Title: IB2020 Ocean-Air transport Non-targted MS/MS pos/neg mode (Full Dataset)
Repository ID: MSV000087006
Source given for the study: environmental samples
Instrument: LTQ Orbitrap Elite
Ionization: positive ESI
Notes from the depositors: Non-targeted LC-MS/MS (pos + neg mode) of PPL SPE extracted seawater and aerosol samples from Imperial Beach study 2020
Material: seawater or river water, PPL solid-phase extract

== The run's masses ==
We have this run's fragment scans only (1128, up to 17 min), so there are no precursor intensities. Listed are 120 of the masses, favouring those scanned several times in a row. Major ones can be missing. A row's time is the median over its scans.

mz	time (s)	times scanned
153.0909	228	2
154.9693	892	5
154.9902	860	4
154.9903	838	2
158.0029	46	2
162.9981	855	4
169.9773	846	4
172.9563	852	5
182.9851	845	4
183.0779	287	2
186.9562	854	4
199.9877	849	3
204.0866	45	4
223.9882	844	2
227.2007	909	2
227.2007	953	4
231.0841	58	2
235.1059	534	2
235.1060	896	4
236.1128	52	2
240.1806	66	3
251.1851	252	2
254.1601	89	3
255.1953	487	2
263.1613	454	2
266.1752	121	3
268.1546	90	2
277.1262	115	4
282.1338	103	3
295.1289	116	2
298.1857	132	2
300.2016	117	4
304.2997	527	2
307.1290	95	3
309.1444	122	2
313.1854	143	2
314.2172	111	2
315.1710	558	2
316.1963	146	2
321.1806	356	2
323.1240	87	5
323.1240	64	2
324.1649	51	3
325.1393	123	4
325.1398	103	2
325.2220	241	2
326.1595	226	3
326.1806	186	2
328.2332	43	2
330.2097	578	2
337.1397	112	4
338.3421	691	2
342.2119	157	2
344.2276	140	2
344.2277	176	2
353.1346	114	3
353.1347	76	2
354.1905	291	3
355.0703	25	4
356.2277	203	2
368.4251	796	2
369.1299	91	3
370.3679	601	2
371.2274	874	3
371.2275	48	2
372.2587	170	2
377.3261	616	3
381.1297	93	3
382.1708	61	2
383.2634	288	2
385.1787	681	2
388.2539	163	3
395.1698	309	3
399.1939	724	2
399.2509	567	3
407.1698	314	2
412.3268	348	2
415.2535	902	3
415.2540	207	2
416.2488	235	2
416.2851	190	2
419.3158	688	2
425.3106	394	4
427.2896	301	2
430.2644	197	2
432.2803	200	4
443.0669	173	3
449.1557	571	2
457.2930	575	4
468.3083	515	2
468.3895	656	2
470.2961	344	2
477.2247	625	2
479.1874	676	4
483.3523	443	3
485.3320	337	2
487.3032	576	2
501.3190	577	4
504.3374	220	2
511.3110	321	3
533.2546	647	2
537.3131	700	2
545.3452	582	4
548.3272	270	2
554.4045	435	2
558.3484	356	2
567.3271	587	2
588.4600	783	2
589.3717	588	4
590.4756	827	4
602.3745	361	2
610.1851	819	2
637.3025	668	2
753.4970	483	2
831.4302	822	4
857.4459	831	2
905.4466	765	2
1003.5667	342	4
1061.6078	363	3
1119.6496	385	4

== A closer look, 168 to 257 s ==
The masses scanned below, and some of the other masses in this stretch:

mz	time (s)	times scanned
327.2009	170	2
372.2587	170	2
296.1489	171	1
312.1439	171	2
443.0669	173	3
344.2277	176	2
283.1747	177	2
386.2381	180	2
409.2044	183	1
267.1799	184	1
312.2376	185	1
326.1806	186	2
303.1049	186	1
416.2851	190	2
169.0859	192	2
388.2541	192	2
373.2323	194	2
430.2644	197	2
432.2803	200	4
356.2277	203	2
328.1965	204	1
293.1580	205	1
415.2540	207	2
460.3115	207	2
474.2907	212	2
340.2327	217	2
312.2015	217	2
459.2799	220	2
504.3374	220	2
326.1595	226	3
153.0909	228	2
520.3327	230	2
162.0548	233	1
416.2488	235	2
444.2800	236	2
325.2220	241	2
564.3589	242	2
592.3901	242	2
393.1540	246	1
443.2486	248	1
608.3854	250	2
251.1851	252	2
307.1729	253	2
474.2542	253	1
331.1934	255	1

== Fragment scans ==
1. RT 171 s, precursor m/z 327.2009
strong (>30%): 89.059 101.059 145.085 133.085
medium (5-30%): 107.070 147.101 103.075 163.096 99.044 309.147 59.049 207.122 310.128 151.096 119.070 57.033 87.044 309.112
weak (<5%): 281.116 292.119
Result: Fragment formulas: 101.059 C5H9O2+, 89.059 C4H9O2+. Composition C14H31O8+; not identified further.

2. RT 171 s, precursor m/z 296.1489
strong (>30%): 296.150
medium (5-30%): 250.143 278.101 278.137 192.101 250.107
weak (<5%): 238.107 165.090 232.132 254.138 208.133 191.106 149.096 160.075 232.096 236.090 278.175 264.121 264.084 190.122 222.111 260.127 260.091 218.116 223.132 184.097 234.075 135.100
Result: Precursor loses H2O to 278.137, C2H2O to 254.138, CH2O2 to 250.143, CH2O2 + H2O to 232.132. C15H22NO5+; most likely C15H21NO5 as [M+H]+. No structure assigned.

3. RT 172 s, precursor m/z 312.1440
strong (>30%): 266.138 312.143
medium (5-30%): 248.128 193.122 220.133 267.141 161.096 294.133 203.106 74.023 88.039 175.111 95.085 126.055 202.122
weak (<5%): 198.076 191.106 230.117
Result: The precursor loses CH2O2 (formic acid (or H2O + CO)) to 266.138. C15H21NO6, seen as [M+H]+. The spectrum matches 3-Pyrrolidineacetic acid, 2-carboxy-4-[(1Z,3E,5R)-5-carboxy-1-methyl-1,3-hexadien-1-yl]-, (2S,3S,4S)-, CC(=CC=CC(C)C(=O)O)C1CNC(C(=O)O)C1CC(=O)O (MSI level 2).

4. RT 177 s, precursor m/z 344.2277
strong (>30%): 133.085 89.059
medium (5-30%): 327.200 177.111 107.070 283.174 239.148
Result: Fragments: 133.085 C6H13O3+, 89.059 C4H9O2+. [M+NH4]+ of C14H30O8: heptaethylene glycol, OCCOCCOCCOCCOCCOCCOCCO.
Chance of each structure for C14H30O8 [M+NH4]+: 0.96 heptaethylene glycol, OCCOCCOCCOCCOCCOCCOCCO | 0.04 something else

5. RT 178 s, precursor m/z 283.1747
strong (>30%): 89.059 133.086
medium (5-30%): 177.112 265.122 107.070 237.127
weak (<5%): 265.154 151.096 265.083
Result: Ranked ion formulas (unconfirmed): C12H27O7+, score 0.72. If right, neutral C12H26O7, [M+H]+. Under C12H27O7+: assigned product ions: 177.112 C8H17O4+, 133.086 C6H13O3+, 89.059 C4H9O2+. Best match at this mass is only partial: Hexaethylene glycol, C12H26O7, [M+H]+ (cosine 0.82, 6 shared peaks).

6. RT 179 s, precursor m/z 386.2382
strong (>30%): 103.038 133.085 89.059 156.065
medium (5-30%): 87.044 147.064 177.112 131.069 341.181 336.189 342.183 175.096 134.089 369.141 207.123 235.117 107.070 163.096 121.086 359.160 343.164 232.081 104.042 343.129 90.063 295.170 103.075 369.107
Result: Composition C16H36NO9+; not identified further.

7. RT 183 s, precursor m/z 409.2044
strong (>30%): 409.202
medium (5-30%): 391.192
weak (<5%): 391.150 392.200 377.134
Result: Precursor loses H2O to 391.192. Ranked ion formulas (unconfirmed): C23H26FN4O2+, score 0.44; C25H30ClN2O+, score 0.13; C22H33O5S+, score 0.12. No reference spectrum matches.

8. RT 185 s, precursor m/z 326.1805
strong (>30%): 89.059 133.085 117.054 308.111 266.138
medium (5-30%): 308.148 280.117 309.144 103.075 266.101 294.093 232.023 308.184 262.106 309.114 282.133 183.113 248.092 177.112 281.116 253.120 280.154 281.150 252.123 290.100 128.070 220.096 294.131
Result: Assigned product ions: 177.112 C8H17O4+, 133.085 C6H13O3+, 117.054 C5H9O3+, 103.075 C5H11O2+, 89.059 C4H9O2+. Best ion formula, uncertain: C13H28NO8+.

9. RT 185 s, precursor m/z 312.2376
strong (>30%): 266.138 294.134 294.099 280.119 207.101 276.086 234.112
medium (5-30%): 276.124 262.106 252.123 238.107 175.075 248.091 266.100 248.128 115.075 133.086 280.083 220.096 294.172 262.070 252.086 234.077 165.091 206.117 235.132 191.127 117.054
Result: Formula: undetermined. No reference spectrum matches.

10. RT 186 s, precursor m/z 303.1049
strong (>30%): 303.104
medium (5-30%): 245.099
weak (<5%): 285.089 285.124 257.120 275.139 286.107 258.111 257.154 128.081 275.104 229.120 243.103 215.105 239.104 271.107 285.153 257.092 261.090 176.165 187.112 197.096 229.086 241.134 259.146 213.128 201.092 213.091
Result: Best ion formula, uncertain: C11H20NaO8+. This scan alone may not settle the call.

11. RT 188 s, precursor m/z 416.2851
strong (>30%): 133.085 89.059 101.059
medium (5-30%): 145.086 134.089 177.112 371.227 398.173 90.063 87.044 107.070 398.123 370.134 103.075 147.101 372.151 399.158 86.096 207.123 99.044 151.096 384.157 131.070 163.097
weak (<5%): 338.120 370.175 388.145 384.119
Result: Precursor loses C2H7N to 371.227. Fragments: 133.085 C6H13O3+, 89.059 C4H9O2+. C18H42NO9+; most likely C18H38O9 as [M+NH4]+. No structure assigned.

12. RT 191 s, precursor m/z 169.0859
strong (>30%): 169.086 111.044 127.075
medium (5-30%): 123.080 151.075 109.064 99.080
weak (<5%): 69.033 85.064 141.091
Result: C9H13O3+; most likely C9H12O3 as [M+H]+. No structure assigned.
Chance of each structure for C9H12O3 [M+H]+: 0.04 2-methyl-2-(2-oxopropyl)cyclopentane-1,3-dione, CC(=O)CC1(C)C(=O)CCC1=O | 0.04 2-(3-oxobutyl)cyclopentane-1,3-dione, CC(=O)CCC1C(=O)CCC1=O | 0.03 2-acetyl-5-methylcyclohexane-1,3-dione, CC(=O)C1C(=O)CC(C)CC1=O | 0.89 something else

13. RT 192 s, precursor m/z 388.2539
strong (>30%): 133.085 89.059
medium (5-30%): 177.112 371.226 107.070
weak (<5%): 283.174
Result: Assigned product ions: 177.112 C8H17O4+, 133.085 C6H13O3+, 89.059 C4H9O2+. [M+NH4]+ of C16H34O9: Octaethylene glycol, OCCOCCOCCOCCOCCOCCOCCOCCO.
Chance of each structure for C16H34O9 [M+NH4]+: 0.90 Octaethylene glycol, OCCOCCOCCOCCOCCOCCOCCOCCO | 0.10 something else

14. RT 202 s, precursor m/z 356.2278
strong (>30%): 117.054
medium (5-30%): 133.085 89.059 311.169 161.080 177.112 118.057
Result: Assigned product ions: 133.085 C6H13O3+, 117.054 C5H9O3+, 89.059 C4H9O2+. C15H34NO8+; most likely C15H30O8 as [M+NH4]+. No structure assigned.

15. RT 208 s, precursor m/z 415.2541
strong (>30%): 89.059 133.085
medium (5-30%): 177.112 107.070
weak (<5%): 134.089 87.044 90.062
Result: Fragment formulas: 177.112 C8H17O4+, 133.085 C6H13O3+, 89.059 C4H9O2+. Formula C18H38O10, ion [M+H]+. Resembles Nonaethylene glycol (OCCOCCOCCOCCOCCOCCOCCOCCOCCO) but not peak for peak; possibly an isomer.

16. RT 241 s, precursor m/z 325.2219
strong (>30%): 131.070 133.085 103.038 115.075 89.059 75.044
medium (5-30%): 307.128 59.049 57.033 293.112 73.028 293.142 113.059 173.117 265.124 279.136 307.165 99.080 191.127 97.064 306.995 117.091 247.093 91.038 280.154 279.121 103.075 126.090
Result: Ranked ion formulas (unconfirmed): C15H33O7+, score 0.54. If right, neutral C15H32O7, [M+H]+. Under C15H33O7+: fragment formulas: 133.085 C6H13O3+, 131.070 C6H11O3+. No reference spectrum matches.

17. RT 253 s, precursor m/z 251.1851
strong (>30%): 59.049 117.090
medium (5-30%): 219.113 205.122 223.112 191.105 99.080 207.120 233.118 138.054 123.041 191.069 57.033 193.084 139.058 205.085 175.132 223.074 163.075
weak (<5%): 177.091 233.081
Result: Assigned ions: 175.132 C9H19O3+, 117.090 C6H13O2+, 99.080 C6H11O+, 59.049 C3H7O+, 57.033 C3H5O+. [M+H]+ of C12H26O5; a weak lead is Tetrapropylene glycol, CC(O)COC(C)COC(C)COC(C)CO or something close to it.
Chance of each structure for C12H26O5 [M+H]+: 0.38 Tetrapropylene glycol, CC(O)COC(C)COC(C)COC(C)CO | 0.09 CC(O)COCC(C)OC(C)COCC(C)O | 0.03 CC(O)COC(C)COCC(C)OCC(C)O | 0.50 something else

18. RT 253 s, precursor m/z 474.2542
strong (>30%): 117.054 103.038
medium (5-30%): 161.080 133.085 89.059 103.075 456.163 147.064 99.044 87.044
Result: Peaks explained: 161.080 C7H13O4+, 133.085 C6H13O3+, 117.054 C5H9O3+, 103.038 C4H7O3+. [M+NH4]+ of C19H36O12, probably COC(=O)COCCOCCOCCOCCOCCOCCOCCOCC(=O)O. Likely class: Carboxylic acids and derivatives.
Chance of each structure for C19H36O12 [M+NH4]+: 0.71 COC(=O)COCCOCCOCCOCCOCCOCCOCCOCC(=O)O | 0.29 something else

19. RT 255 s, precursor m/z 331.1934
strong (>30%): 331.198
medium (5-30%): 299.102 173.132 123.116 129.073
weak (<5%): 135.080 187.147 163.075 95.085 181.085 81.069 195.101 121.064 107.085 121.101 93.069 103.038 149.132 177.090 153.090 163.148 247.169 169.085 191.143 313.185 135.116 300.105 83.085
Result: Low-mass fragments fit 173.132 C13H17+, 123.116 C9H15+, 121.064 C8H9O+, 95.085 C7H11+, 81.069 C6H9+. Formula: undetermined. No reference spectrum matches.

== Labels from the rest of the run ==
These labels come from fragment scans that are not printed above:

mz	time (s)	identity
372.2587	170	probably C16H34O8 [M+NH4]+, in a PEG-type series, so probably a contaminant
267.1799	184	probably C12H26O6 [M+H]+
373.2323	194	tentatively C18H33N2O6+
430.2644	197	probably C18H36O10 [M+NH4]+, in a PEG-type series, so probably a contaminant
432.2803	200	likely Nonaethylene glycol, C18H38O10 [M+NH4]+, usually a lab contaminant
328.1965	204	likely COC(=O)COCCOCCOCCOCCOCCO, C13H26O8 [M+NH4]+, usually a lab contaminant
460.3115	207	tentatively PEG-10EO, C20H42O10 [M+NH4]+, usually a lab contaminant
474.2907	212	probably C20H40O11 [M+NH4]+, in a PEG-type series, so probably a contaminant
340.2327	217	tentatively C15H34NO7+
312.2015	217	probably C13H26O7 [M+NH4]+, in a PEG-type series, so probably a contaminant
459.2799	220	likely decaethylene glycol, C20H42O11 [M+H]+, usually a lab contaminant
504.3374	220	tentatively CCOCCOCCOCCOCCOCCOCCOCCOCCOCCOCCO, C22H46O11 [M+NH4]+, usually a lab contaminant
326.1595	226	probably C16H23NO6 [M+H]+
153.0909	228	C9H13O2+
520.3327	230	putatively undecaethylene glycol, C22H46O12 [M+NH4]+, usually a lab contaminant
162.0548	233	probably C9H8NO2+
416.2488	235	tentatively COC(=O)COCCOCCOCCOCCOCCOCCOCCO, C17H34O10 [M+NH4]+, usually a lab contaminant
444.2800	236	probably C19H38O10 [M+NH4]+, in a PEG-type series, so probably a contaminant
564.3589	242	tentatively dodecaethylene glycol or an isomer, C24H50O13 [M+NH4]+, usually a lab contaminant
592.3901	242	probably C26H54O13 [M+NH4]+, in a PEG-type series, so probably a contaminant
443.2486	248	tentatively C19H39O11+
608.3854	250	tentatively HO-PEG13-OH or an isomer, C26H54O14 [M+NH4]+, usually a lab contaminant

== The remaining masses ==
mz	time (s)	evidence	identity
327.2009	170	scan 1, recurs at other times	C14H31O8+ (perhaps background, or a peak's tail)
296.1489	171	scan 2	probably C15H21NO5 [M+H]+
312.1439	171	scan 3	putatively 3-Pyrrolidineacetic acid, 2-carboxy-4-[(1Z,3E,5R)-5-carboxy-1-methyl-1,3-hexadien-1-yl]-, (2S,3S,4S)-, C15H21NO6 [M+H]+
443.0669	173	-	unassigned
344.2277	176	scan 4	heptaethylene glycol, C14H30O8 [M+NH4]+, usually a lab contaminant
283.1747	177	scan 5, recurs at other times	unassigned (perhaps background, or a peak's tail)
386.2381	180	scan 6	C16H36NO9+, in a PEG-type series, so probably a contaminant
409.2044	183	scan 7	unassigned
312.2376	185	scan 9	unassigned
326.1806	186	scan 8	tentatively C13H28NO8+
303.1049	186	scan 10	tentatively C11H20NaO8+
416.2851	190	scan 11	probably C18H38O9 [M+NH4]+, in a PEG-type series, so probably a contaminant
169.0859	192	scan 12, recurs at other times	probably C9H12O3 [M+H]+ (perhaps background, or a peak's tail)
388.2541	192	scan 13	Octaethylene glycol, C16H34O9 [M+NH4]+, usually a lab contaminant
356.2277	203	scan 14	probably C15H30O8 [M+NH4]+, in a PEG-type series, so probably a contaminant
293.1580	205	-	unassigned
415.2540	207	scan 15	tentatively Nonaethylene glycol or an isomer, C18H38O10 [M+H]+, usually a lab contaminant
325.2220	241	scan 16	unassigned
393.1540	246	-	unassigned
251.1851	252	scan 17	tentatively Tetrapropylene glycol or an isomer, C12H26O5 [M+H]+, usually a lab contaminant
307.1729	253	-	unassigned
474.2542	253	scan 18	likely COC(=O)COCCOCCOCCOCCOCCOCCOCCOCC(=O)O, C19H36O12 [M+NH4]+, usually a lab contaminant
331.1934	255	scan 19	unassigned